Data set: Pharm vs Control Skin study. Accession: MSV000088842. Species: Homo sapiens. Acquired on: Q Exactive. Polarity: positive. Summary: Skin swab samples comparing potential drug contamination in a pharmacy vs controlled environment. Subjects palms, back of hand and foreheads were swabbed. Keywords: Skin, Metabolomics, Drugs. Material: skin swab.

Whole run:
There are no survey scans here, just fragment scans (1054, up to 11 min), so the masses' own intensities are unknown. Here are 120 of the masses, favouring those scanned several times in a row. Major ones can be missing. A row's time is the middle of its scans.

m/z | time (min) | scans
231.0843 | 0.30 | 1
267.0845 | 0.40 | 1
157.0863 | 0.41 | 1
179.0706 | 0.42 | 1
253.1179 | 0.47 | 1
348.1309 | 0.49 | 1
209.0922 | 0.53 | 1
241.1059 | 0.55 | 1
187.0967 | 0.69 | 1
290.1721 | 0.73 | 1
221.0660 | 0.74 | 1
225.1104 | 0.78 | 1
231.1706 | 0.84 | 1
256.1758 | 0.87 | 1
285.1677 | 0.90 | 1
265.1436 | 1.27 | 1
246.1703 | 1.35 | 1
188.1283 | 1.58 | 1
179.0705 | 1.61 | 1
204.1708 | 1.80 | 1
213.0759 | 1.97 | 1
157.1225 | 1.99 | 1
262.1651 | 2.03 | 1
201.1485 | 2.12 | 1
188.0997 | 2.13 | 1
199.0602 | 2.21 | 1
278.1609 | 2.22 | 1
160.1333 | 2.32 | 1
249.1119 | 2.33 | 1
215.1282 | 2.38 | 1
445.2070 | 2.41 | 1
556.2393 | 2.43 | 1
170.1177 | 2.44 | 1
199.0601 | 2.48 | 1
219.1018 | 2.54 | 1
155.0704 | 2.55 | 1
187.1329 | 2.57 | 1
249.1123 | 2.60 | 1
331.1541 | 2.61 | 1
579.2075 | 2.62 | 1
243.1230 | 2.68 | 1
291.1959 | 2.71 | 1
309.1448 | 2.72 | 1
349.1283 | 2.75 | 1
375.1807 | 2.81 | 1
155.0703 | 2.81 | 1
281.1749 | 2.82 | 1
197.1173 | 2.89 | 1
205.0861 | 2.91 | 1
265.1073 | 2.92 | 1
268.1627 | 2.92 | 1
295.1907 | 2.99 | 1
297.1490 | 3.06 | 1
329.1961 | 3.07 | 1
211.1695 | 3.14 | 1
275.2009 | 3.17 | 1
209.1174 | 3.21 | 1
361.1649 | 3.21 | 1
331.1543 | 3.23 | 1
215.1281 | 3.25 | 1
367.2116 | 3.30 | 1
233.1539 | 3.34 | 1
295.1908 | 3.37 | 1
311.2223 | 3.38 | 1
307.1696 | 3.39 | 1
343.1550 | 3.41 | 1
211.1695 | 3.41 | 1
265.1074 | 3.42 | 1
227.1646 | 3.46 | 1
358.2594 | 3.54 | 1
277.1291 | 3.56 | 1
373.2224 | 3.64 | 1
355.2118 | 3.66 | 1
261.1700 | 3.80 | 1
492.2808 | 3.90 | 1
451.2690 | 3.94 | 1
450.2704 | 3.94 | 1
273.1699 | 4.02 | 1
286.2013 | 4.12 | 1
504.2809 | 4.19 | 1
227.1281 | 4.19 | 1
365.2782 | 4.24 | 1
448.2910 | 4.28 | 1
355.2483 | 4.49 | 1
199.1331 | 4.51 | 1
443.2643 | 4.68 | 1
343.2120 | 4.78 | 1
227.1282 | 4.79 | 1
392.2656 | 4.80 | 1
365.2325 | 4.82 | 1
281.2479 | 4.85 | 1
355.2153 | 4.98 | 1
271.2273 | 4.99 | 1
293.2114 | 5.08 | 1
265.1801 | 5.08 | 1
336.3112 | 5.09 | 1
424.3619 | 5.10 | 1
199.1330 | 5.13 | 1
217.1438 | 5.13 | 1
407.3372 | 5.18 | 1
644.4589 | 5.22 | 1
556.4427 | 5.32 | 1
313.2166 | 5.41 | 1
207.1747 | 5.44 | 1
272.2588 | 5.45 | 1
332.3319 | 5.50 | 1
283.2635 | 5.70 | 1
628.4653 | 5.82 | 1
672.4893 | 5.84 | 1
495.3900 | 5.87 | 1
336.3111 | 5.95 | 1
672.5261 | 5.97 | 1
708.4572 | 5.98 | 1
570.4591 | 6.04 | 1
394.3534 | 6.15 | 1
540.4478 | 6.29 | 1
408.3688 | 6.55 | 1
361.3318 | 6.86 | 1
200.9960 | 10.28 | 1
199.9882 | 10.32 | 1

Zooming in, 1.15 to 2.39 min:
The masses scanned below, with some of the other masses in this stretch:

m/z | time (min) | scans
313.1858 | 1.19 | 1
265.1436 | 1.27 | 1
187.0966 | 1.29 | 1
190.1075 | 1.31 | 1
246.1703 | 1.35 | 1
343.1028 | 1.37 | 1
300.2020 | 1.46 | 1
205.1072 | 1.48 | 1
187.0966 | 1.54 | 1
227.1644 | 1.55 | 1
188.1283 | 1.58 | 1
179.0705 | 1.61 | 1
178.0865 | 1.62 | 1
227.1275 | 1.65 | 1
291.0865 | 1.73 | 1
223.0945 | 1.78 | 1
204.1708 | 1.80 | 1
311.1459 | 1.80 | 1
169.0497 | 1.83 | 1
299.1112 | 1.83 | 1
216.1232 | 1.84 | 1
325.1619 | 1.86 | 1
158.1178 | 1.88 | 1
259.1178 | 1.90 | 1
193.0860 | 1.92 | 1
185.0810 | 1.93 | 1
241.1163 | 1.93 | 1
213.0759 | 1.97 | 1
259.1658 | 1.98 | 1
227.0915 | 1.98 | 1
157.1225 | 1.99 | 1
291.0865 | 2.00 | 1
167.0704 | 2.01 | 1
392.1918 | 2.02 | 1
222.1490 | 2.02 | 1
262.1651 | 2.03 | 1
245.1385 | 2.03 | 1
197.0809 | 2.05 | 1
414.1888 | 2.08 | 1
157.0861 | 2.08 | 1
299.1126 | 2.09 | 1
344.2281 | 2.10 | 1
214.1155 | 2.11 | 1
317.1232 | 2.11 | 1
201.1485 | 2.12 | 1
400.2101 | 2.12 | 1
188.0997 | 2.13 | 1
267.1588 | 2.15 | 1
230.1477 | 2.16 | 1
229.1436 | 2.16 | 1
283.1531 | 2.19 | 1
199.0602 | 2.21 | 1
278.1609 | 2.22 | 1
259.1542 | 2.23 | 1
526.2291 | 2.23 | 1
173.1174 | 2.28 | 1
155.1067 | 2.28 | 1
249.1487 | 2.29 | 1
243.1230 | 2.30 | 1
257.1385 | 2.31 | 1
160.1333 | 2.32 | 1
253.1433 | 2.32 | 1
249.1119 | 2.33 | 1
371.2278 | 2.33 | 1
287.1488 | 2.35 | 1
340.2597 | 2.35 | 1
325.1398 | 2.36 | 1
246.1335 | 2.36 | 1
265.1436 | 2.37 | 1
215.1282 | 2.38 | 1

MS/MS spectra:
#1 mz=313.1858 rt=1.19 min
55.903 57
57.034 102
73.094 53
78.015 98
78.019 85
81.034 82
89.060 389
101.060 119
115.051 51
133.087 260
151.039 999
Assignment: Ion C13H29O8+, likely [M+H]+ of C13H28O8; structure open. Class: Glycerolipids. This scan alone may not settle the call.
Assigned peaks:
57.034: C3H5O+
81.034: C5H5O+
89.060: C4H9O2+
101.060: C5H9O2+
133.087: C6H13O3+ loss of C7H16O5
151.039: C8H7O3+
Possible structures for C13H28O8 [M+H]+ (probability):
OCCOCCOCCOCC(O)COCCOCCO (in silico): 0.11
OCCOCCOCCOCC(CO)OCCOCCO: 0.07
OCCOCCOCC(COCCO)OCCOCCO: 0.03
pentaerythritol ethoxylate (3/4 EO/OH), OCCOCC(COCCO)(COCCO)COCCO: 0.03
other: 0.76

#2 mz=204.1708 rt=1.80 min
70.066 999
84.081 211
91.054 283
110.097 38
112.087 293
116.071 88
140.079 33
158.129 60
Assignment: Tentative composition C9H22N3O2+.
Assigned peaks:
70.066: C4H8N+ loss of C5H14N2O2
84.081: C5H10N+ loss of C4H12N2O2
91.054: C7H7+
112.087: C5H10N3+
116.071: C5H10NO2+ loss of C4H12N2
158.129: C7H16N3O+ loss of C2H6O

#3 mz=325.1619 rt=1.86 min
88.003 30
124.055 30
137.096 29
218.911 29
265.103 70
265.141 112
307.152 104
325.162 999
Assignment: Tentative composition C15H26NaO6+. This scan alone may not settle the call.
Assigned peaks:
137.096: C9H13O+ loss of C6H13NaO5
265.141: C13H22NaO4+ loss of C2H4O2
307.152: C15H24NaO5+ loss of H2O
325.162: C15H26NaO6+ (precursor)

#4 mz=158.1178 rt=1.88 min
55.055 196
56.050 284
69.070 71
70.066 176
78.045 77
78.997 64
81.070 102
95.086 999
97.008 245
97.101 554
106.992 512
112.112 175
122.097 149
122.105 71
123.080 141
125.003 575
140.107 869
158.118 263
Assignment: The ion is C8H16NO2+.
Assigned peaks:
55.055: C4H7+ loss of C4H9NO2
56.050: C3H6N+ loss of C5H10O2
69.070: C5H9+ loss of C3H7NO2
70.066: C4H8N+ loss of C4H8O2
81.070: C6H9+ loss of C2H7NO2
95.086: C7H11+ loss of CH5NO2
97.101: C7H13+ loss of CH3NO2
112.112: C7H14N+ loss of CH2O2
122.097: C8H12N+ loss of 2 H2O
123.080: C8H11O+ loss of H2O + NH3
140.107: C8H14NO+ loss of H2O
158.118: C8H16NO2+ (precursor)

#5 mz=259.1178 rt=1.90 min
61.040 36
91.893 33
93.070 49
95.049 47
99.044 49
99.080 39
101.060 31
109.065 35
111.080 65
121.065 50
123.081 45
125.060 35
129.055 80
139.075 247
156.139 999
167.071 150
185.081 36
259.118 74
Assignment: Tentative composition C12H19O6+. This scan alone may not settle the call. Some main peaks are unassigned, so the spectrum may be mixed.

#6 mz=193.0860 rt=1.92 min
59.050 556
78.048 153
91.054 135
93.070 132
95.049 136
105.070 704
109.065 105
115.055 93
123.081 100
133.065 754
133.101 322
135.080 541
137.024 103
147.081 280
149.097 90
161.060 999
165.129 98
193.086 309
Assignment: The ion is C11H13O3+.
Assigned peaks:
59.050: C3H7O+ loss of C8H6O2
91.054: C7H7+ loss of C4H6O3
93.070: C7H9+ loss of C4H4O3
95.049: C6H7O+ loss of C5H6O2
105.070: C8H9+ loss of C3H4O3
109.065: C7H9O+ loss of C4H4O2
115.055: C9H7+ loss of C2H6O3
123.081: C8H11O+ loss of C3H2O2
133.065: C9H9O+ loss of C2H4O2
135.080: C9H11O+ loss of C2H2O2
137.024: C7H5O3+ loss of C4H8
147.081: C10H11O+ loss of CH2O2
149.097: C10H13O+ loss of CO2
161.060: C10H9O2+ loss of CH4O
193.086: C11H13O3+ (precursor)

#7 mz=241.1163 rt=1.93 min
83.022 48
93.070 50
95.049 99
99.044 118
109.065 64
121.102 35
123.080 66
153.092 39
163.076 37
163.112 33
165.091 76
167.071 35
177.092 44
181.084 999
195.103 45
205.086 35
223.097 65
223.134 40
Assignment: By mass alone: 99.044 C5H7O2+. No confident formula. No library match.

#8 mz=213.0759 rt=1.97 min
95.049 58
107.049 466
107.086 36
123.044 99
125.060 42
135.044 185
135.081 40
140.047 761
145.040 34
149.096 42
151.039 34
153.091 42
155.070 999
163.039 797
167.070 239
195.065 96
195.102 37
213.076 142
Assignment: Likely Danielone, COc1cc(C(=O)CO)cc(OC)c1O (C10H12O5, [M+H]+). Class: Organooxygen compounds.
Assigned peaks:
95.049: C6H7O+ loss of C4H6O4
107.049: C7H7O+ loss of C3H6O4
123.044: C7H7O2+ loss of C3H6O3
125.060: C7H9O2+ loss of C3H4O3
135.044: C8H7O2+ methylenedioxybenzyl or methoxybenzoyl
135.081: C9H11O+ loss of CH2O4
140.047: C7H8O3+•
155.070: C8H11O3+ (*c1cc(OC)c(O)c(OC)c1)
163.039: C9H7O3+
167.070: C9H11O3+ loss of CH2O2
195.065: C10H11O4+ loss of H2O
213.076: C10H13O5+ (precursor)
Possible structures for C10H12O5 [M+H]+ (probability):
Danielone, COc1cc(C(=O)CO)cc(OC)c1O: 0.75
other: 0.25

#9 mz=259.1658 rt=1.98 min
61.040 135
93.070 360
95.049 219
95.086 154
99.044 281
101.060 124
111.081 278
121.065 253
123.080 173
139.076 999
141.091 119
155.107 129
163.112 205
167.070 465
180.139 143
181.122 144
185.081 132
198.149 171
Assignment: Tentative composition C12H23N2O4+. This ion alone may not settle the call.
Assigned peaks:
93.070: C7H9+ loss of C5H14N2O4
95.049: C6H7O+ loss of C6H16N2O3
95.086: C7H11+ loss of C5H12N2O4
99.044: C5H7O2+ loss of C7H16N2O2
101.060: C5H9O2+ loss of C7H14N2O2
111.081: C7H11O+ loss of C5H12N2O3
121.065: C8H9O+
123.080: C8H11O+ loss of C4H12N2O3
139.076: C8H11O2+ loss of C4H12N2O2
141.091: C8H13O2+ loss of C4H10N2O2
155.107: C9H15O2+ loss of C3H8N2O2
163.112: C11H15O+
167.070: C9H11O3+
180.139: C11H18NO+ loss of CH5NO3
181.122: C11H17O2+ loss of CH6N2O2
185.081: C9H13O4+ loss of C3H10N2
198.149: C11H20NO2+ loss of CH3NO2

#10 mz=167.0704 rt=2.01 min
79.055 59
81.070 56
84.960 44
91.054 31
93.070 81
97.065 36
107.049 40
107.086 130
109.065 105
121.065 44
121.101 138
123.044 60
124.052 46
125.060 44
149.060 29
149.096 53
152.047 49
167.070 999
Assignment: Ion C9H11O3+, likely [M+H]+ of C9H10O3; structure open.
Assigned peaks:
79.055: C6H7+ loss of C3H4O3
81.070: C6H9+ loss of C3H2O3
91.054: C7H7+ loss of C2H4O3
93.070: C7H9+ loss of C2H2O3
97.065: C6H9O+ loss of C3H2O2
107.049: C7H7O+ loss of C2H4O2
109.065: C7H9O+ loss of C2H2O2
121.065: C8H9O+ loss of CH2O2
123.044: C7H7O2+ loss of C2H4O
124.052: C7H8O2+•
125.060: C7H9O2+ loss of C2H2O
149.060: C9H9O2+ loss of H2O
152.047: C8H8O3+•
167.070: C9H11O3+ (precursor)

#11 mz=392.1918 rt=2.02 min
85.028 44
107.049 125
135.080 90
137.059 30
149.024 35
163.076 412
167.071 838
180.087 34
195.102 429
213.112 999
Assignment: [M+NH4]+ of C17H26O9; a weak lead is Dihydrosyringin, COc1cc(CCCO)cc(OC)c1OC1OC(CO)C(O)C(O)C1O or something close to it. Class: Organooxygen compounds.
Assigned peaks:
85.028: C4H5O2+
107.049: C7H7O+
135.080: C9H11O+
163.076: C10H11O2+
167.071: C9H11O3+
195.102: C11H15O3+ loss of C6H15NO6
213.112: C11H17O4+ loss of C6H13NO5

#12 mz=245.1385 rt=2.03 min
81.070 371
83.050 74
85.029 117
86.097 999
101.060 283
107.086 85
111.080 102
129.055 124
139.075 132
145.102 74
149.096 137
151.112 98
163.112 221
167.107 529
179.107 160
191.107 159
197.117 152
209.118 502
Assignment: Losses from the precursor: 2 H2O to 209.118, 3 H2O to 191.107. By mass alone: 151.112 C10H15O+, 129.055 C6H9O3+, 111.080 C7H11O+, 107.086 C8H11+, 101.060 C5H9O2+, 86.097 C5H12N+, 85.029 C4H5O2+, 83.050 C5H7O+, 81.070 C6H9+. No confident formula. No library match.

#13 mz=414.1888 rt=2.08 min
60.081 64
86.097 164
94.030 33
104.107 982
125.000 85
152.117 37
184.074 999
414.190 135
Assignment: Tentatively the lipid LPC 8:1;O2 (C16H32NO9P, [M+H]+).
Assigned peaks:
60.081: C3H10N+
86.097: C5H12N+
104.107: C5H14NO+
125.000: C2H6O4P+
184.074: C5H15NO4P+
414.190: C16H33NO9P+ (precursor)

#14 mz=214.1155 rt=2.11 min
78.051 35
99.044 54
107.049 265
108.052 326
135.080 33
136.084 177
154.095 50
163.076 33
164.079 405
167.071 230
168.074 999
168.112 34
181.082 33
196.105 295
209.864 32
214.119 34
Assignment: The ion is C11H17O4+. The selected precursor is its M+1 isotope peak.

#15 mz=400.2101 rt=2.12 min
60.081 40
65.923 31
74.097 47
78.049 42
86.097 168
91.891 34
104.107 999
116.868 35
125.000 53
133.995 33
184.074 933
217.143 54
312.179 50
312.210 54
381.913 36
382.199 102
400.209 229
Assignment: Tentatively the lipid LPC 8:0;O (C16H34NO8P, [M+H]+).
Assigned peaks:
60.081: C3H10N+
74.097: C4H12N+
86.097: C5H12N+
104.107: C5H14NO+
125.000: C2H6O4P+
184.074: C5H15NO4P+
382.199: C16H33NO7P+ loss of H2O
400.209: C16H35NO8P+ (precursor)

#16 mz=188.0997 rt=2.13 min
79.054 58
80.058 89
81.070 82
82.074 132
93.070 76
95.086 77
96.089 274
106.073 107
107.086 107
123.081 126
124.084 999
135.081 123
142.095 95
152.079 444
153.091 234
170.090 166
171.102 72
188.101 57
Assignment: The ion is C9H15O4+. The selected precursor is its M+1 isotope peak.

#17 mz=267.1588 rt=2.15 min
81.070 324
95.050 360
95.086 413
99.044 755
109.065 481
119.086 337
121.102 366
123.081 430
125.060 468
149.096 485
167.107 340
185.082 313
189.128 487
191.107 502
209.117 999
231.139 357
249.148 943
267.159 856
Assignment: Ion C15H23O4+, likely [M+H]+ of C15H22O4; structure open.
Assigned peaks:
81.070: C6H9+ loss of C9H14O4
95.050: C6H7O+ loss of C9H16O3
95.086: C7H11+ loss of C8H12O4
99.044: C5H7O2+ loss of C10H16O2
109.065: C7H9O+ loss of C8H14O3
119.086: C9H11+ loss of C6H12O4
121.102: C9H13+ loss of C6H10O4
123.081: C8H11O+ loss of C7H12O3
125.060: C7H9O2+ loss of C8H14O2
149.096: C10H13O+ loss of C5H10O3
167.107: C10H15O2+ loss of C5H8O2
185.082: C9H13O4+ loss of C6H10
189.128: C13H17O+ loss of C2H6O3
191.107: C12H15O2+ loss of C3H8O2
209.117: C12H17O3+ loss of C3H6O
231.139: C15H19O2+ loss of 2 H2O
267.159: C15H23O4+ (precursor)

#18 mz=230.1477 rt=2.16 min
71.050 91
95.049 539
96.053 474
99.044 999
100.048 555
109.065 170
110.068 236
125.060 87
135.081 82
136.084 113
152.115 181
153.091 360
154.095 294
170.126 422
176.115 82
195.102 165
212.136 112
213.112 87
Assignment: The ion is C12H21O4+. The selected precursor is its M+1 isotope peak.

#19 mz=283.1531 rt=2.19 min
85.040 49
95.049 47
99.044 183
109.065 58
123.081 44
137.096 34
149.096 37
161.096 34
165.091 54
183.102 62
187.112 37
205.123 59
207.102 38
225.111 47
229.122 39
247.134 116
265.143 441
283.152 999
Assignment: Losses from the precursor: H2O to 265.143. By mass alone: 165.091 C10H13O2+, 149.096 C10H13O+, 137.096 C9H13O+, 123.081 C8H11O+, 109.065 C7H9O+, 99.044 C5H7O2+, 95.049 C6H7O+, 85.040 C3H5N2O+. No confident formula. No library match.

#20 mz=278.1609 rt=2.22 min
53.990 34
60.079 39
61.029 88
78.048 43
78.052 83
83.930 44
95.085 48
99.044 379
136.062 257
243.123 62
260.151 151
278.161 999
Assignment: Tentative composition C12H24NO6+. This scan alone may not settle the call.

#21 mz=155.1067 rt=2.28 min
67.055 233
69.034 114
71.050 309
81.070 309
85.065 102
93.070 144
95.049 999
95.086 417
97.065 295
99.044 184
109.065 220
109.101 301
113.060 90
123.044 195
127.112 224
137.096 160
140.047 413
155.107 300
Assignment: Ion C9H15O2+, likely [M+H]+ of C9H14O2; structure open.
Assigned peaks:
67.055: C5H7+ loss of C4H8O2
69.034: C4H5O+ loss of C5H10O
71.050: C4H7O+ loss of C5H8O
81.070: C6H9+ loss of C3H6O2
85.065: C5H9O+ loss of C4H6O
93.070: C7H9+ loss of C2H6O2
95.049: C6H7O+ loss of C3H8O
95.086: C7H11+ loss of C2H4O2
97.065: C6H9O+ loss of C3H6O
99.044: C5H7O2+ loss of C4H8
109.065: C7H9O+ loss of C2H6O
109.101: C8H13+ loss of CH2O2
113.060: C6H9O2+ loss of C3H6
127.112: C8H15O+ loss of CO
137.096: C9H13O+ loss of H2O
155.107: C9H15O2+ (precursor)

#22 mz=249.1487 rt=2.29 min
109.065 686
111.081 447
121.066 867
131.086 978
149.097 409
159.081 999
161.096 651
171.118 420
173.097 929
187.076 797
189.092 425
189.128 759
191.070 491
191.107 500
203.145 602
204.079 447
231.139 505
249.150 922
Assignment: Ion C15H21O3+, likely [M+H]+ of C15H20O3; structure open.
Assigned peaks:
109.065: C7H9O+ loss of C8H12O2
111.081: C7H11O+ loss of C8H10O2
121.066: C8H9O+ loss of C7H12O2
131.086: C10H11+ loss of C5H10O3
149.097: C10H13O+ loss of C5H8O2
159.081: C11H11O+ loss of C4H10O2
161.096: C11H13O+ loss of C4H8O2
173.097: C12H13O+ loss of C3H8O2
187.076: C12H11O2+
189.092: C12H13O2+ loss of C3H8O
189.128: C13H17O+ loss of C2H4O2
191.070: C11H11O3+ loss of C4H10
191.107: C12H15O2+ loss of C3H6O
231.139: C15H19O2+ loss of H2O
249.150: C15H21O3+ (precursor)

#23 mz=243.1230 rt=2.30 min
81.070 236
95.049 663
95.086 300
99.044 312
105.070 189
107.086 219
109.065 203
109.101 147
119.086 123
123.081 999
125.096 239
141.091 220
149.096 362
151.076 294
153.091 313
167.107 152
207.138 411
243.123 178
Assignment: Ion C12H19O5+, likely [M+H]+ of C12H18O5; structure open.
Assigned peaks:
81.070: C6H9+ loss of C6H10O5
95.049: C6H7O+ loss of C6H12O4
95.086: C7H11+ loss of C5H8O5
99.044: C5H7O2+ loss of C7H12O3
105.070: C8H9+ loss of C4H10O5
107.086: C8H11+ loss of C4H8O5
109.065: C7H9O+ loss of C5H10O4
109.101: C8H13+ loss of C4H6O5
119.086: C9H11+ loss of C3H8O5
123.081: C8H11O+ loss of C4H8O4
125.096: C8H13O+ loss of C4H6O4
141.091: C8H13O2+ loss of C4H6O3
149.096: C10H13O+ loss of C2H6O4
151.076: C9H11O2+ loss of C3H8O3
153.091: C9H13O2+ loss of C3H6O3
167.107: C10H15O2+ loss of C2H4O3
243.123: C12H19O5+ (precursor)

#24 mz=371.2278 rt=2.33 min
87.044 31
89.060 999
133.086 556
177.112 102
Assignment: Likely Octaethylene glycol, OCCOCCOCCOCCOCCOCCOCCOCCO (C16H34O9, [M+H]+). Class: Organooxygen compounds.
Assigned peaks:
89.060: C4H9O2+ (*CCOCCO)
133.086: C6H13O3+ (*CCOCCOCCO)
177.112: C8H17O4+ (*CCOCCOCCOCCO)
Possible structures for C16H34O9 [M+H]+ (probability):
Octaethylene glycol, OCCOCCOCCOCCOCCOCCOCCOCCO: 0.73
other: 0.27

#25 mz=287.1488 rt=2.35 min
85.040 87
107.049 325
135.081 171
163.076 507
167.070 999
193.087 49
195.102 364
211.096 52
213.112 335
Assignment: [M+H]+ of C14H22O6; best candidate, uncertain: COc1cc(CCCO)cc(OC)c1OC(CO)CO. Class: Benzene and substituted derivatives.
Assigned peaks:
107.049: C7H7O+ loss of C7H16O5
135.081: C9H11O+ loss of C5H12O5
167.070: C9H11O3+ loss of C5H12O3
193.087: C11H13O3+
195.102: C11H15O3+ loss of C3H8O3
211.096: C11H15O4+ loss of C3H8O2
213.112: C11H17O4+ loss of C3H6O2
Possible structures for C14H22O6 [M+H]+ (probability):
COc1cc(CCCO)cc(OC)c1OC(CO)CO: 0.68
other: 0.32

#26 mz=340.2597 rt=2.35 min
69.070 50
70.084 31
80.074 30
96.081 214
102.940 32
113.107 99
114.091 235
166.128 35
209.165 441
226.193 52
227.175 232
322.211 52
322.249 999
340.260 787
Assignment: Likely O=C1CCCCCNC(=O)CCCCCNC(=O)CCCCCN1 (C18H33N3O3, [M+H]+). Class: Lactams.
Assigned peaks:
69.070: C5H9+
96.081: C6H10N+
113.107: C6H13N2+
114.091: C6H12NO+
209.165: C12H21N2O+ loss of C6H13NO2
226.193: C12H24N3O+ loss of C6H10O2
227.175: C12H23N2O2+ loss of C6H11NO
322.249: C18H32N3O2+ loss of H2O
340.260: C18H34N3O3+ (precursor)
Possible structures for C18H33N3O3 [M+H]+ (probability):
O=C1CCCCCNC(=O)CCCCCNC(=O)CCCCCN1: 0.75
other: 0.25

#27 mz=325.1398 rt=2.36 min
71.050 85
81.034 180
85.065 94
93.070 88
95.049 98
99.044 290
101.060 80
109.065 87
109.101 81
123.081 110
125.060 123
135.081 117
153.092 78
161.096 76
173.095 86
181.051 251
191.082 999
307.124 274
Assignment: Ion C15H21N2O6+, likely [M+H]+ of C15H20N2O6; structure open.
Assigned peaks:
71.050: C4H7O+
81.034: C5H5O+
85.065: C5H9O+
93.070: C7H9+
95.049: C6H7O+
99.044: C5H7O2+
101.060: C5H9O2+
109.065: C7H9O+
109.101: C8H13+
123.081: C8H11O+
125.060: C7H9O2+
135.081: C9H11O+ loss of C6H10N2O5
161.096: C11H13O+ loss of C4H8N2O5
173.095: C12H13O+ loss of C3H8N2O5
181.051: C9H9O4+ loss of C6H12N2O2
191.082: C10H11N2O2+ loss of C5H10O4
Possible structures for C15H20N2O6 [M+H]+ (probability):
Quinoxalinedione + 2Methyl +, Cc1cc2[nH]c(=O)c(=O)n(CC(O)C(O)C(O)CO)c2cc1C: 0.43
Cc1cc2[nH]c(=O)c(=O)n(C(O)C(O)C(O)CCO)c2cc1C (in silico): 0.05
other: 0.52

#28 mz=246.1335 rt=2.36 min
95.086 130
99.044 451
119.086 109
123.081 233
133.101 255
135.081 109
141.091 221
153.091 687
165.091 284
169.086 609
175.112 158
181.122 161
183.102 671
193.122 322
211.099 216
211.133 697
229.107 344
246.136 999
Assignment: Losses from the precursor: NH3 to 229.107. By mass alone: 169.086 C9H13O3+, 153.091 C9H13O2+, 141.091 C8H13O2+, 123.081 C8H11O+, 99.044 C5H7O2+, 95.086 C7H11+. No confident formula. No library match.

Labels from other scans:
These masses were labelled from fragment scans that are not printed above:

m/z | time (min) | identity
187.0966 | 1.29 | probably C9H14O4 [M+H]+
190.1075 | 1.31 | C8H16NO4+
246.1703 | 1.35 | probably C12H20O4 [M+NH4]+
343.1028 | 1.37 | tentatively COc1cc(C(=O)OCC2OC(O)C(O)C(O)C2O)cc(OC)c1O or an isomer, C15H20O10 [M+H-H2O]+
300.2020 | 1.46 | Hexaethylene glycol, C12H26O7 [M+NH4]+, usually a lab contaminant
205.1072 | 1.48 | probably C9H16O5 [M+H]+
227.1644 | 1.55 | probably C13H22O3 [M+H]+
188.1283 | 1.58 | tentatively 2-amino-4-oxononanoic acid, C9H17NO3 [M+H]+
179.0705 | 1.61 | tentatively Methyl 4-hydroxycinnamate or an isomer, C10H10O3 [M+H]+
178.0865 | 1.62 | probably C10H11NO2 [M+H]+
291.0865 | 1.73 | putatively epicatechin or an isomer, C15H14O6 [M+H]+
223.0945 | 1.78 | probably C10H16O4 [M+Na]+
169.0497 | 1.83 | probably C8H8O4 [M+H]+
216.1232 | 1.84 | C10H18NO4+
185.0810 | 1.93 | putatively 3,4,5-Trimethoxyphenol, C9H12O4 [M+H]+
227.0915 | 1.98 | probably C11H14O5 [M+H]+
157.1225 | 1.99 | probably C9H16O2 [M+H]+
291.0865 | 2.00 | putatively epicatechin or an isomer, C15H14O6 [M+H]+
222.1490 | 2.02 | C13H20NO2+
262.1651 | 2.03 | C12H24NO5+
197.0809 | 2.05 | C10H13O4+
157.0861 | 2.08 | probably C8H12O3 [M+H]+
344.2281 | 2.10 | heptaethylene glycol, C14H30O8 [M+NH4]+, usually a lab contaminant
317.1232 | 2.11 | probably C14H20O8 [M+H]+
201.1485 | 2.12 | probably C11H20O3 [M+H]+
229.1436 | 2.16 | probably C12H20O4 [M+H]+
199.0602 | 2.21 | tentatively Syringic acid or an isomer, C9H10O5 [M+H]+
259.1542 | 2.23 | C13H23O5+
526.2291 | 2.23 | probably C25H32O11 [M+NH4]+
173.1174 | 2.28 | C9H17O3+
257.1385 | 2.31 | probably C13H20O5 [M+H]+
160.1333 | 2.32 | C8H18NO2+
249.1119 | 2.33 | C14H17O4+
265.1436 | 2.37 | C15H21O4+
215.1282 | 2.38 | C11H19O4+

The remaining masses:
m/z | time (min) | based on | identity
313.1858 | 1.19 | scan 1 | probably C13H28O8 [M+H]+
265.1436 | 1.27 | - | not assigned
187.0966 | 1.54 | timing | probably [M+H-H2O]+ of the molecule that gives 205.1072 (C9H16O5)
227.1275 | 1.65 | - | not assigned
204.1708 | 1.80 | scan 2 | tentatively C9H22N3O2+
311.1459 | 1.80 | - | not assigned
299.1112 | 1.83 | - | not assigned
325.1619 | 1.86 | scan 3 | tentatively C15H26NaO6+
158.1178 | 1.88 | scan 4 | C8H16NO2+
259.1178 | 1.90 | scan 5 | tentatively C12H19O6+ (the spectrum may be mixed)
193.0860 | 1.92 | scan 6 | C11H13O3+
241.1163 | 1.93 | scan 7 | not assigned
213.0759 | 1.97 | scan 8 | likely Danielone, C10H12O5 [M+H]+
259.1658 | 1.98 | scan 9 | tentatively C12H23N2O4+
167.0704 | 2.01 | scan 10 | probably C9H10O3 [M+H]+
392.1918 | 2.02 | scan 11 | tentatively Dihydrosyringin or an isomer, C17H26O9 [M+NH4]+
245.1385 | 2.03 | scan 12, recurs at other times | not assigned (perhaps background, or a peak's tail)
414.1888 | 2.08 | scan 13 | tentatively LPC 8:1;O2, C16H32NO9P [M+H]+
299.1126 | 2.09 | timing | probably [M+H-H2O]+ of the molecule that gives 317.1232 (C14H20O8)
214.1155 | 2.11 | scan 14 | perhaps an isotope peak of C11H17O4+
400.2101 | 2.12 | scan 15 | tentatively LPC 8:0;O, C16H34NO8P [M+H]+
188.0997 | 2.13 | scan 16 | perhaps an isotope peak of C9H15O4+
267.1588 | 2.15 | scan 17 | probably C15H22O4 [M+H]+
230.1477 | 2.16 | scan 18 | perhaps an isotope peak of C12H21O4+
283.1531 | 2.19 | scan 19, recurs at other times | not assigned (perhaps background, or a peak's tail)
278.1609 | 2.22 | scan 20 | tentatively C12H24NO6+
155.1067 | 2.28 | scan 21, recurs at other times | probably C9H14O2 [M+H]+ (perhaps background, or a peak's tail)
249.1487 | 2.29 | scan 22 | probably C15H20O3 [M+H]+
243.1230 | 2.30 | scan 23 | probably C12H18O5 [M+H]+
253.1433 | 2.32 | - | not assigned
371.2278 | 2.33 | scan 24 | likely Octaethylene glycol, C16H34O9 [M+H]+, usually a lab contaminant
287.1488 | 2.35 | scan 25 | tentatively COc1cc(CCCO)cc(OC)c1OC(CO)CO, C14H22O6 [M+H]+
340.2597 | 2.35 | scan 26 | likely O=C1CCCCCNC(=O)CCCCCNC(=O)CCCCCN1, C18H33N3O3 [M+H]+, usually a lab contaminant
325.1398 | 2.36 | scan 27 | probably C15H20N2O6 [M+H]+
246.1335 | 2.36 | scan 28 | not assigned

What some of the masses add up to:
- At 1.48 min, 2 masses probably come from one molecule, C9H16O5: 205.1072 [M+H]+ and 187.0966 [M+H-H2O]+.
- At 2.11 min, 2 masses probably come from one molecule, C14H20O8: 317.1232 [M+H]+ and 299.1126 [M+H-H2O]+.